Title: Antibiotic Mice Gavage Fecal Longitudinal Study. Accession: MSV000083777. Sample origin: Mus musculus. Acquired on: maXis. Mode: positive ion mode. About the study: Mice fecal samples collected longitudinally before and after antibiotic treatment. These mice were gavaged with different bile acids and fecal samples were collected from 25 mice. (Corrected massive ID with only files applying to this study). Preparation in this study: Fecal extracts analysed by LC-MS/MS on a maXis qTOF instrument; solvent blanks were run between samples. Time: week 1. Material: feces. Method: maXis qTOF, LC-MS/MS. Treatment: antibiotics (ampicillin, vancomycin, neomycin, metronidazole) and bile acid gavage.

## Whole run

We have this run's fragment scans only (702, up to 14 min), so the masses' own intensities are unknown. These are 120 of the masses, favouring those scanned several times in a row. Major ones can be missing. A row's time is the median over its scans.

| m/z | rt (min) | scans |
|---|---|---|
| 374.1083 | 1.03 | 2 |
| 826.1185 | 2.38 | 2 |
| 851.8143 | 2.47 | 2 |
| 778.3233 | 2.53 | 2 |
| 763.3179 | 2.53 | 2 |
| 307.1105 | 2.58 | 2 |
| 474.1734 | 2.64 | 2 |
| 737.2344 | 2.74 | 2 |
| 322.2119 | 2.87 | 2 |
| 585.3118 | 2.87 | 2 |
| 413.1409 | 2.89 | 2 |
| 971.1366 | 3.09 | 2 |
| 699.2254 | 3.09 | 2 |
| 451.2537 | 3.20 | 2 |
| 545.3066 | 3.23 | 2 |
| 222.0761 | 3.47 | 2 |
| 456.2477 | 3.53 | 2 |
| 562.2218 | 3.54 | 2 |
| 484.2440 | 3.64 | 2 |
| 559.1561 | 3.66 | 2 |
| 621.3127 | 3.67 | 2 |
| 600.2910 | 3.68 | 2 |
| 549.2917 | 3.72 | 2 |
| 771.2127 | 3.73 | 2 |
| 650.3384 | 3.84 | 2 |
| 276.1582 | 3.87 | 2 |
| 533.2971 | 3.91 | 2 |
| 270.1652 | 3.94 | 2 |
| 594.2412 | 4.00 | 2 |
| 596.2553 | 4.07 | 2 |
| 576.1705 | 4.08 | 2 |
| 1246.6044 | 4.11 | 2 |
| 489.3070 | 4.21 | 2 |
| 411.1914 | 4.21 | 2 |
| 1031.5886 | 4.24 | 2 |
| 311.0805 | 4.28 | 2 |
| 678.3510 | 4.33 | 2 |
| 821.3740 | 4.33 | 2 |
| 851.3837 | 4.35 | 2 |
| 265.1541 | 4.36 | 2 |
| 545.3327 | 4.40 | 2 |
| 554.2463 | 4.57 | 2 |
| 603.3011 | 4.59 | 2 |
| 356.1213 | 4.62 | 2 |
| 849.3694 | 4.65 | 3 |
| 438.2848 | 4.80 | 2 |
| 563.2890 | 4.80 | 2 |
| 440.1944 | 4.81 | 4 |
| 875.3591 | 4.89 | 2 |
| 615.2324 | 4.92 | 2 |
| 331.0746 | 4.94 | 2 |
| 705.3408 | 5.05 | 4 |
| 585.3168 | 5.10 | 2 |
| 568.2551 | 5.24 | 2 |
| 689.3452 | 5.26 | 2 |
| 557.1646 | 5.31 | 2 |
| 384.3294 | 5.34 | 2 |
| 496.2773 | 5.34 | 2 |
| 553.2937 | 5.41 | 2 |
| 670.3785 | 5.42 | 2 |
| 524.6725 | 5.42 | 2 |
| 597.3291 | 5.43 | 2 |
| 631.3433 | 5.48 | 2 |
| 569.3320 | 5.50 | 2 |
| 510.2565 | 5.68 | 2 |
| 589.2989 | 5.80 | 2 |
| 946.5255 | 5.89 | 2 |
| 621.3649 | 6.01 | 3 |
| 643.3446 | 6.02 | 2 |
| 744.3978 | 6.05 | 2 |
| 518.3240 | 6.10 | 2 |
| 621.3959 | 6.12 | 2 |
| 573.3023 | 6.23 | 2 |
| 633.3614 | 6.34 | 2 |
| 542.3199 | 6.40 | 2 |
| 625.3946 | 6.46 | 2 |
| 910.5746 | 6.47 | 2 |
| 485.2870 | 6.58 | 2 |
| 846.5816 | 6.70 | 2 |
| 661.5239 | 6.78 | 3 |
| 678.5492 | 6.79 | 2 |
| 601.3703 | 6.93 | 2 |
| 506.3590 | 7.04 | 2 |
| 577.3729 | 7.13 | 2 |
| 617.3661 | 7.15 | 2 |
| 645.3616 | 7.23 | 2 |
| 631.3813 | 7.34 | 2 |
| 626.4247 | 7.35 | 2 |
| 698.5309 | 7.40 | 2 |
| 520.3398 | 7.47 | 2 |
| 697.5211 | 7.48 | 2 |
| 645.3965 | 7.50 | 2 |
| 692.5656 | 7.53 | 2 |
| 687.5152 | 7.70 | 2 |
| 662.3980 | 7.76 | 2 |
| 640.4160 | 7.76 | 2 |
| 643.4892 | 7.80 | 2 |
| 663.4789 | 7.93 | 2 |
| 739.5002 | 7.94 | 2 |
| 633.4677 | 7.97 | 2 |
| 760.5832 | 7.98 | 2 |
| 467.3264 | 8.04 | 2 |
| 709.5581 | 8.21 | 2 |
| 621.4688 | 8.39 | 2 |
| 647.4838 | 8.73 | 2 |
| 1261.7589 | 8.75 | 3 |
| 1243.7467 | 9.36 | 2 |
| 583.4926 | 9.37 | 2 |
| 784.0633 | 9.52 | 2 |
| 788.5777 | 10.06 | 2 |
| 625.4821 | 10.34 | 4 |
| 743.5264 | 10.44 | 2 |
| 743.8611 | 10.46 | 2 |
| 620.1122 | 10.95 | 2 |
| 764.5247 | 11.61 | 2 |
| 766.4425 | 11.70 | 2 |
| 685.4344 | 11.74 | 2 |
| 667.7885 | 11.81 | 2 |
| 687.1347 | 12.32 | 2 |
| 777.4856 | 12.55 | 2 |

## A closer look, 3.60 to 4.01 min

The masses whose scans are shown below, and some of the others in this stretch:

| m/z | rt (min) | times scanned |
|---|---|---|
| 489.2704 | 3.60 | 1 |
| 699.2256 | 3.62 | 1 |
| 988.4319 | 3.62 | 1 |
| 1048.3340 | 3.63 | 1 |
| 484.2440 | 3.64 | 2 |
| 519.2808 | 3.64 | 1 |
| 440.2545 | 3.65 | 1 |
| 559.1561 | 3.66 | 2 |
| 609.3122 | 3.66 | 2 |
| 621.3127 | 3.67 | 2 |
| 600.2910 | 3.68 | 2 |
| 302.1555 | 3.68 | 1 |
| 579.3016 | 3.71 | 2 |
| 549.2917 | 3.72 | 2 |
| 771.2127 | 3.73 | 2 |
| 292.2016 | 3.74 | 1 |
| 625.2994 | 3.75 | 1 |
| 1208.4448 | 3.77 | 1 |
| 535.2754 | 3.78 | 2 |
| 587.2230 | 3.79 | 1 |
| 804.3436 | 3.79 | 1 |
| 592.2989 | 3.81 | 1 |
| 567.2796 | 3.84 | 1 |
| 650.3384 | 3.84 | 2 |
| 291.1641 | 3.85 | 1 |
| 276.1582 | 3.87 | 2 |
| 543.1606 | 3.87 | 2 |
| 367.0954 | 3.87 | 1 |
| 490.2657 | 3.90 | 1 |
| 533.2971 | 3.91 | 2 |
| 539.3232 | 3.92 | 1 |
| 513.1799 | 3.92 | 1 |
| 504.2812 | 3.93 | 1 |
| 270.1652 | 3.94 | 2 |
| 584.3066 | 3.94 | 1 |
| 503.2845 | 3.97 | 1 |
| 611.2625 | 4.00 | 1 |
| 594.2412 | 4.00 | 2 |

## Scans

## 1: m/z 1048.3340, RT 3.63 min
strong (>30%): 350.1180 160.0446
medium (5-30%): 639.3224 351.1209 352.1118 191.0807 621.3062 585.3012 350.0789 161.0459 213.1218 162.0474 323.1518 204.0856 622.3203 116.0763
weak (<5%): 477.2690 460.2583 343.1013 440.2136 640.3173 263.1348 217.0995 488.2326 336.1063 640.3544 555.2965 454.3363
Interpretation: Likely CC1(C)SC(C(NC(=O)C(N)c2ccccc2)C(=O)NC(C(=O)NC(C(=O)NC(C(=O)NC2C(=O)N3C2SC(C)(C)C3C(=O)O)c2ccccc2)C2NC(C(=O)O)C(C)(C)S2)c2ccccc2)NC1C(=O)O or a close isomer (C48H57N9O12S3, [M+H]+). (p = 0.70).
Assigned peaks: 204.0856 C8H14NO5+; 213.1218 C10H17N2O3+

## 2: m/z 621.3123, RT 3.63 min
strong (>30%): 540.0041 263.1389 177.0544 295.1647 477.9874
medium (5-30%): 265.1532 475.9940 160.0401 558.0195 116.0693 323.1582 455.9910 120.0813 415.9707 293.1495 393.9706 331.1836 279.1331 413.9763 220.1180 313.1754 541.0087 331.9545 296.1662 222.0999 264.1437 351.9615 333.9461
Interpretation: Tentative composition C30H45N4O10+. Another ion of the same compound would help confirm this.

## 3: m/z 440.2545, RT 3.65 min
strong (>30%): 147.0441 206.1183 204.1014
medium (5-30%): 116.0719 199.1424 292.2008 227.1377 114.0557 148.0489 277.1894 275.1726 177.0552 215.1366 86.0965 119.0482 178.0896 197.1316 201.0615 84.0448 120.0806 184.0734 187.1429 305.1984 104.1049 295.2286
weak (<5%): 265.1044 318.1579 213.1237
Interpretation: Tentative composition C25H34N3O4+. (p = 0.58).
Chance of each structure for C25H33N3O4 [M+H]+: 0.16 O=C(C=Cc1ccc(O)cc1)NCCCNCCCCNC(=O)CCc1ccc(O)cc1 (in silico); 0.84 none of these
Assigned peaks: 84.0448 C4H6NO+; 86.0965 C5H12N+; 119.0482 C8H7O+; 120.0806 C8H10N+; 147.0441 C9H7O2+; 187.1429 C9H19N2O2+; 197.1316 C15H17+; 199.1424 C10H19N2O2+; 204.1014 C12H14NO2+; 213.1237 C10H17N2O3+; 227.1377 C11H19N2O3+; 277.1894 C16H25N2O2+ (loss of C9H9NO2); 292.2008 C16H26N3O2+ (loss of C9H8O2)

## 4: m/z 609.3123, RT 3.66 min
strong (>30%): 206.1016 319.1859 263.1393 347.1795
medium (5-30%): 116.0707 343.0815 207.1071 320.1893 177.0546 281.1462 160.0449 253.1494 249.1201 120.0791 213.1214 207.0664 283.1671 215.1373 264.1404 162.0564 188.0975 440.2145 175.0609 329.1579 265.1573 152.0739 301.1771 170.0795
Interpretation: C29H45N4O10+; most likely C29H44N4O10 as [M+H]+. No structure assigned. A better scan would help confirm this. (p = 0.84).
Assigned peaks: 116.0707 C5H10NO2+; 175.0609 C8H7N4O+; 177.0546 C10H9O3+; 206.1016 C8H16NO5+; 207.0664 C12H7N4+; 215.1373 C10H19N2O3+; 253.1494 C8H21N4O5+; 263.1393 C14H19N2O3+; 265.1573 C19H21O+; 319.1859 C14H27N2O6+; 329.1579 C16H25O7+; 347.1795 C15H27N2O7+

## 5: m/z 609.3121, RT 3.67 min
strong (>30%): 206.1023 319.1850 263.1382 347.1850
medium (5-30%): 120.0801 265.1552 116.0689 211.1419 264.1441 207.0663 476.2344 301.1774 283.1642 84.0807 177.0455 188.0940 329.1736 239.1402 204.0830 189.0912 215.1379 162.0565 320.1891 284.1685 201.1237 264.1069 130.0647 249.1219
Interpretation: C29H45N4O10+; most likely C29H44N4O10 as [M+H]+. No structure assigned. A better scan would help confirm this. (p = 0.85).
Assigned peaks: 84.0807 C5H10N+; 120.0801 C8H10N+; 130.0647 C9H8N+; 188.0940 C11H12N2O+•; 189.0912 C12H13O2+; 201.1237 C9H17N2O3+; 206.1023 C8H16NO5+; 207.0663 C12H7N4+; 215.1379 C10H19N2O3+; 239.1402 C15H17N3+•; 249.1219 C13H17N2O3+; 263.1382 C14H19N2O3+; 264.1069 C10H18NO7+; 265.1552 C14H21N2O3+; 283.1642 C14H23N2O4+; 319.1850 C14H27N2O6+; 347.1850 C20H27O5+; 476.2344 C21H36N2O10+•

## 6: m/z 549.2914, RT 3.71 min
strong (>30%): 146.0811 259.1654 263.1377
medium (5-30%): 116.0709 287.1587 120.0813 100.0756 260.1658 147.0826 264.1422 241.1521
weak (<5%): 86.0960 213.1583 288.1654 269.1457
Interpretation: Tentative composition C27H41N4O8+. (p = 0.63).
Assigned peaks: 86.0960 C5H12N+; 100.0756 C5H10NO+; 116.0709 C5H10NO2+; 120.0813 C8H10N+; 146.0811 C6H12NO3+; 213.1583 C11H21N2O2+; 259.1654 C12H23N2O4+; 263.1377 C14H19N2O3+; 287.1587 C13H23N2O5+

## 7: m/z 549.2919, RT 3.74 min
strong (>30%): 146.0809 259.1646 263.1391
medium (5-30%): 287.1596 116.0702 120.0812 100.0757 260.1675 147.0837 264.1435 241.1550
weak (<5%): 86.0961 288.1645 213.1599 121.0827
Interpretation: Tentative composition C27H41N4O8+. (p = 0.63).
Assigned peaks: 100.0757 C5H10NO+; 116.0702 C5H10NO2+; 120.0812 C8H10N+; 146.0809 C6H12NO3+; 241.1550 C12H21N2O3+; 259.1646 C12H23N2O4+; 263.1391 C14H19N2O3+; 287.1596 C13H23N2O5+

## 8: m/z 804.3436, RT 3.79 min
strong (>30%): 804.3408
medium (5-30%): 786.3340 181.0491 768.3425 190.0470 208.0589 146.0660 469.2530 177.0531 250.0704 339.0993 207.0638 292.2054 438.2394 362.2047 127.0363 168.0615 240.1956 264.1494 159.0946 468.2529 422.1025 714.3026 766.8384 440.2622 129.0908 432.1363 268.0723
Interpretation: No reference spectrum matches. No confident formula. Losses from the precursor: H2O to 786.3340. By mass alone: 129.0908 C7H13O2+.

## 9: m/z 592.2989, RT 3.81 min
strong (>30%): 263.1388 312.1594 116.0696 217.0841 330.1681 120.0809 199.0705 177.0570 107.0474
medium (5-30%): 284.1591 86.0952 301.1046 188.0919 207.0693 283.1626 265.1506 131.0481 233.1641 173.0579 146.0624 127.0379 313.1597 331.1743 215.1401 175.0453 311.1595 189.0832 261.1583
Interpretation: C28H42N5O9+; most likely C28H41N5O9 as [M+H]+. No structure assigned. (p = 0.95). Likely class: Polypeptides.
Assigned peaks: 107.0474 C5H5N3+•; 116.0696 C5H10NO2+; 120.0809 C8H10N+; 127.0379 C6H7O3+; 131.0481 C9H7O+; 173.0579 C9H7N3O+•; 175.0453 C4H7N4O4+; 177.0570 C13H7N+•; 199.0705 C8H11N2O4+; 215.1401 C13H17N3+•; 233.1641 C14H21N2O+; 261.1583 C15H21N2O2+; 263.1388 C14H19N2O3+; 265.1506 C9H21N4O5+; 284.1591 C13H22N3O4+; 311.1595 C15H23N2O5+; 312.1594 C19H22NO3+; 313.1597 C11H25N2O8+; 330.1681 C19H24NO4+

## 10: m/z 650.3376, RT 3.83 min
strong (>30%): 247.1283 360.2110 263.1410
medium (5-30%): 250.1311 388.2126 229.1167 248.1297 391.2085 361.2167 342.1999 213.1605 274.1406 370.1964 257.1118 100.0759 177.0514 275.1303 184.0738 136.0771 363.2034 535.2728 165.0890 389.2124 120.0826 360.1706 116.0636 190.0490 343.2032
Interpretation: C31H48N5O10+; most likely C31H47N5O10 as [M+H]+. No structure assigned. (p = 0.78).
Assigned peaks: 100.0759 C5H10NO+; 190.0490 C10H8NO3+; 229.1167 C10H17N2O4+; 247.1283 C10H19N2O5+; 250.1311 C13H18N2O3+•; 257.1118 C11H17N2O5+; 342.1999 C16H28N3O5+; 360.1706 C10H26N5O9+; 360.2110 C16H30N3O6+; 370.1964 C17H28N3O6+; 388.2126 C22H30NO5+; 389.2124 C14H33N2O10+; 535.2728 C26H39N4O8+ (loss of C5H9NO2)

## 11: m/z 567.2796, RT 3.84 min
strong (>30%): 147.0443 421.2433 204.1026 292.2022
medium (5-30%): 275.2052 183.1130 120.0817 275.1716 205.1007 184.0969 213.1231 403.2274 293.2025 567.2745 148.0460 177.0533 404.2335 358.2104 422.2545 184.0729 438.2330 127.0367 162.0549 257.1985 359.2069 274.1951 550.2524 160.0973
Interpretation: Tentative composition C30H39N4O7+. (p = 0.75).
Assigned peaks: 127.0367 C4H5N3O2+•; 147.0443 C9H7O2+; 160.0973 C7H14NO3+; 162.0549 C9H8NO2+; 177.0533 C10H9O3+; 183.1130 C9H15N2O2+; 184.0969 C9H14NO3+; 205.1007 C16H13+; 213.1231 C10H17N2O3+; 275.1716 C11H23N4O4+; 292.2022 C16H26N3O2+; 358.2104 C20H28N3O3+; 403.2274 C27H31O3+ (loss of C3H8N4O4); 421.2433 C21H33N4O5+ (loss of C9H6O2); 438.2330 C22H34N2O7+•; 550.2524 C30H36N3O7+ (loss of NH3); 567.2745 precursor

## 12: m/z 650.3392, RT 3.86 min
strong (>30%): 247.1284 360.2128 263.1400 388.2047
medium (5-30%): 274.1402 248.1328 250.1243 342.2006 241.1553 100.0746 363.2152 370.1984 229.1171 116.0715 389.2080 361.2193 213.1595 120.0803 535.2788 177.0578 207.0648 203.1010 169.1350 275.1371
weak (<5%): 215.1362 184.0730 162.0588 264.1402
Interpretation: C31H48N5O10+; most likely C31H47N5O10 as [M+H]+. No structure assigned. (p = 0.78).
Assigned peaks: 100.0746 C5H10NO+; 120.0803 C8H10N+; 213.1595 C11H21N2O2+; 229.1171 C10H17N2O4+; 241.1553 C12H21N2O3+; 247.1284 C10H19N2O5+; 263.1400 C17H17N3+•; 342.2006 C16H28N3O5+; 360.2128 C16H30N3O6+

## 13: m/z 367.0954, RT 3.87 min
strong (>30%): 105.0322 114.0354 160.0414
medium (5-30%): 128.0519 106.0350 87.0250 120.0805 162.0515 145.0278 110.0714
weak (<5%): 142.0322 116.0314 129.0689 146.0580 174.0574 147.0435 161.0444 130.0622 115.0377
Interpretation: Tentative composition C16H19N2O6S+. A better scan would help confirm this.

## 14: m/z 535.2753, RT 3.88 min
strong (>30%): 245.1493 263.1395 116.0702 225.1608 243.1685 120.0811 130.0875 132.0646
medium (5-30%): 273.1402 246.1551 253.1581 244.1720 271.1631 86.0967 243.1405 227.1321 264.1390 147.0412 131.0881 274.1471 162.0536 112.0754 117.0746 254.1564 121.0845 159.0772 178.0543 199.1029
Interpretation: C26H39N4O8+; most likely C26H38N4O8 as [M+H]+. No structure assigned. (p = 0.90). Likely class: Polypeptides.
Assigned peaks: 86.0967 C5H12N+; 112.0754 C6H10NO+; 116.0702 C5H10NO2+; 120.0811 C8H10N+; 132.0646 C5H10NO3+; 199.1029 C4H15N4O5+; 243.1685 C12H23N2O3+; 245.1493 C11H21N2O4+; 253.1581 C18H21O+; 263.1395 C14H19N2O3+; 264.1390 C18H18NO+; 271.1631 C13H23N2O4+; 273.1402 C7H21N4O7+

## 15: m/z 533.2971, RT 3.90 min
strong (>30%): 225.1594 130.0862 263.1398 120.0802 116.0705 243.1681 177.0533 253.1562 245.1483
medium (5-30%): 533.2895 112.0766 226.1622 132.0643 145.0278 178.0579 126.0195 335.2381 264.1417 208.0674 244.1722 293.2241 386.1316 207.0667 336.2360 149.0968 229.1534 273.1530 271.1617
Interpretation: Tentative composition C27H41N4O7+. (p = 0.73).
Assigned peaks: 116.0705 C5H10NO2+; 120.0802 C8H10N+; 130.0862 C6H12NO2+; 132.0643 C5H10NO3+; 145.0278 C9H5O2+; 177.0533 C10H9O3+; 207.0667 C12H7N4+; 225.1594 C12H21N2O2+; 229.1534 C11H21N2O3+; 245.1483 C11H21N2O4+; 253.1562 C16H19N3+•; 263.1398 C14H19N2O3+; 271.1617 C8H23N4O6+; 293.2241 C22H29+; 336.2360 C16H34NO6+ (loss of C11H7N3O); 533.2895 precursor

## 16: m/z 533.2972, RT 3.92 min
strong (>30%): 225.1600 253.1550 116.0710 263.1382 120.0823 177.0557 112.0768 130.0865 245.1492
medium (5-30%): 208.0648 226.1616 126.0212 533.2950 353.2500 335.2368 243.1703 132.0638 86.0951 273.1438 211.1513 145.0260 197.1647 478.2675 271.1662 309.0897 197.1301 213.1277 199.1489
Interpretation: Tentative composition C27H41N4O7+. (p = 0.73).
Assigned peaks: 116.0710 C5H10NO2+; 130.0865 C6H12NO2+; 197.1647 C11H21N2O+; 213.1277 C15H17O+; 225.1600 C12H21N2O2+; 243.1703 C12H23N2O3+; 245.1492 C11H21N2O4+; 253.1550 C13H21N2O3+; 263.1382 C14H19N2O3+; 273.1438 C12H21N2O5+; 335.2368 C24H31O+ (loss of C3H10N4O6); 533.2950 precursor

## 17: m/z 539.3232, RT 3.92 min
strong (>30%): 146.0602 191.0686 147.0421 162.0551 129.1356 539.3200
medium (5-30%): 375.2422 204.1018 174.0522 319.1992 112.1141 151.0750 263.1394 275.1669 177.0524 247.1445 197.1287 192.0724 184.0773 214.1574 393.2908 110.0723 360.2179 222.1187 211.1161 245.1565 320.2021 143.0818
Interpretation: C30H43N4O5+; most likely C30H42N4O5 as [M+H]+. No structure assigned. A better scan would help confirm this. (p = 0.87).
Chance of each structure for C30H42N4O5 [M+H]+: 0.11 COc1ccc(C=CC(=O)N2CCCCNCCCNC(c3ccc(O)cc3)CC(=O)NCCC2)cc1OC (in silico); 0.89 none of these
Assigned peaks: 143.0818 C6H11N2O2+; 146.0602 C9H8NO+; 147.0421 C7H5N3O+•; 151.0750 C9H11O2+; 162.0551 C9H8NO2+; 177.0524 C8H7N3O2+•; 191.0686 C9H9N3O2+•; 197.1287 C10H17N2O2+; 204.1018 C12H14NO2+; 214.1574 C15H20N+; 247.1445 C14H19N2O2+; 263.1394 C14H19N2O3+; 275.1669 C20H21N+•; 319.1992 C18H27N2O3+; 375.2422 C25H31N2O+ (loss of C5H12N2O4); 393.2908 C26H37N2O+ (loss of C4H6N2O4); 539.3200 precursor

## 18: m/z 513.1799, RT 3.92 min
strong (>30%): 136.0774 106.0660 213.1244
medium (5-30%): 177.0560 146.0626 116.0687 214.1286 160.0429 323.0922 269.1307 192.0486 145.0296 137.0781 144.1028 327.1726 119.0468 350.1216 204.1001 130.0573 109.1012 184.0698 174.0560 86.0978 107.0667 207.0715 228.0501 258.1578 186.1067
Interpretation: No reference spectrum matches. No confident formula. By mass alone: 109.1012 C8H13+.

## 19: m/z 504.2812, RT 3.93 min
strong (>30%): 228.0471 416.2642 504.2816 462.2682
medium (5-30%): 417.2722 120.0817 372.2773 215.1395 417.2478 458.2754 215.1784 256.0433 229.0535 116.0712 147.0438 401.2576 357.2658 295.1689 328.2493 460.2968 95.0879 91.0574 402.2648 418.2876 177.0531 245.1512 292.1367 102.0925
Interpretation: Tentative composition C25H38N5O6+. The call may need more than this one scan. (p = 0.64).
Assigned peaks: 116.0712 C5H10NO2+; 147.0438 C9H7O2+; 215.1395 C10H19N2O3+; 215.1784 C16H23+; 228.0471 C7H8N4O5+•; 256.0433 C8H8N4O6+•; 295.1689 C20H23O2+; 328.2493 C19H30N5+ (loss of C6H8O6); 372.2773 C23H36N2O2+•; 416.2642 C22H34N5O3+ (loss of C3H4O3); 417.2478 C22H33N4O4+ (loss of C3H5NO2); 458.2754 C24H36N5O4+ (loss of CH2O2); 462.2682 C23H36N5O5+ (loss of C2H2O); 504.2816 precursor

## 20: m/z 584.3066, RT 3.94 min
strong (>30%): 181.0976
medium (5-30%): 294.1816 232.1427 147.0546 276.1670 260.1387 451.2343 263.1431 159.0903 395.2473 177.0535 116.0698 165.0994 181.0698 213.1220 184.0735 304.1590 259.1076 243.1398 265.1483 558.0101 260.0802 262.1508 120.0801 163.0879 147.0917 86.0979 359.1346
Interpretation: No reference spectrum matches. No confident formula. By mass alone: 120.0801 C8H10N+, 116.0698 C5H10NO2+.

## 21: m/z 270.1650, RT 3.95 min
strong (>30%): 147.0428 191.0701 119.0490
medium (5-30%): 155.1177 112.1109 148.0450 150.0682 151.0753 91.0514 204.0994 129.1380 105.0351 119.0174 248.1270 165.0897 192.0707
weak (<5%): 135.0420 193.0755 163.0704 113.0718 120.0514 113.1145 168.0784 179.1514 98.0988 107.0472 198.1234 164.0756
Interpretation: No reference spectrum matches. No confident formula. By mass alone: 155.1177 C8H15N2O+, 112.1109 C7H14N+.

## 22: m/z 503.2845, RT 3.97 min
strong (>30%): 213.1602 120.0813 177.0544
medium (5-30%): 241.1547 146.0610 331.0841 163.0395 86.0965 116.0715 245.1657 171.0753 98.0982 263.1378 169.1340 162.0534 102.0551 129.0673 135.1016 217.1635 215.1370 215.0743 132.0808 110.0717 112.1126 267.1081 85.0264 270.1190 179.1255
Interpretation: Tentative composition C26H39N4O6+. A better scan would help confirm this. (p = 0.75).
Assigned peaks: 86.0965 C5H12N+; 102.0551 C4H8NO2+; 110.0717 C5H8N3+; 112.1126 C7H14N+; 120.0813 C8H10N+; 132.0808 C9H10N+; 135.1016 C6H15O3+; 162.0534 C7H6N4O+•; 163.0395 C9H7O3+; 169.1340 C9H17N2O+; 171.0753 C7H11N2O3+; 177.0544 C10H9O3+; 213.1602 C11H21N2O2+; 241.1547 C12H21N2O3+; 263.1378 C14H19N2O3+; 267.1081 C11H15N4O4+

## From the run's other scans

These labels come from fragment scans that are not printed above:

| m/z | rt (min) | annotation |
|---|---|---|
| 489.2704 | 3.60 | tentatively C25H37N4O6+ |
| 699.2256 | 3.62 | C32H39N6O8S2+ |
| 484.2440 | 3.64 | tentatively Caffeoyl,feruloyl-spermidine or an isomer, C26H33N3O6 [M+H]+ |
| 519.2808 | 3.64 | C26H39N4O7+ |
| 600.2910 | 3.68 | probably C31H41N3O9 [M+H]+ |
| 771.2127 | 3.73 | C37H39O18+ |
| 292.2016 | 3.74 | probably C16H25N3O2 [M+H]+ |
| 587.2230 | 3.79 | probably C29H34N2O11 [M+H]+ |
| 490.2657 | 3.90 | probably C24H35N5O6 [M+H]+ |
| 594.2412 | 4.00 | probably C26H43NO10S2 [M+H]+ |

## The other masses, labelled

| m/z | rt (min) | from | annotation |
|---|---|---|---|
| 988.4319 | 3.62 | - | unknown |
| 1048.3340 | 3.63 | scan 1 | likely CC1(C)SC(C(NC(=O)C(N)c2ccccc2)C(=O)NC(C(=O)NC(C(=O)NC(C(=O)NC2C(=O)N3C2SC(C)(C)C3C(=O)O)c2ccccc2)C2NC(C(=O)O)C(C)(C)S2)c2ccccc2)NC1C(=O)O or an isomer, C48H57N9O12S3 [M+H]+ |
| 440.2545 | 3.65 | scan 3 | tentatively C25H34N3O4+ |
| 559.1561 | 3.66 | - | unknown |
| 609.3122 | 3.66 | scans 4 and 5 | probably C29H44N4O10 [M+H]+ |
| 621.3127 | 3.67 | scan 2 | tentatively C30H45N4O10+ |
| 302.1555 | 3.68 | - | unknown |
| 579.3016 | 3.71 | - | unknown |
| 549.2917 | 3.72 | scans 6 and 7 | tentatively C27H41N4O8+ |
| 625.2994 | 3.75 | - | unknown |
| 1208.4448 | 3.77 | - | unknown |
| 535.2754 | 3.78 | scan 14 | probably C26H38N4O8 [M+H]+ |
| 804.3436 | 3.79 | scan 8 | unknown |
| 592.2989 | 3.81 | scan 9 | probably C28H41N5O9 [M+H]+ |
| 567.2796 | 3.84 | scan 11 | tentatively C30H39N4O7+ |
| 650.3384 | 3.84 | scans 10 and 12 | probably C31H47N5O10 [M+H]+ |
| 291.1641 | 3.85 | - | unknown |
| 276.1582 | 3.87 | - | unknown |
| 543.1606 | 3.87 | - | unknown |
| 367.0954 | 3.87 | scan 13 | tentatively C16H19N2O6S+ |
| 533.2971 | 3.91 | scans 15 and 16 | tentatively C27H41N4O7+ |
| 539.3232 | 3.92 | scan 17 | probably C30H42N4O5 [M+H]+ |
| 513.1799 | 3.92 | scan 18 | unknown |
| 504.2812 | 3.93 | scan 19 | tentatively C25H38N5O6+ |
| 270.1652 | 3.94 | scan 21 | unknown |
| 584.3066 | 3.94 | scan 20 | unknown |
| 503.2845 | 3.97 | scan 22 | tentatively C26H39N4O6+ |
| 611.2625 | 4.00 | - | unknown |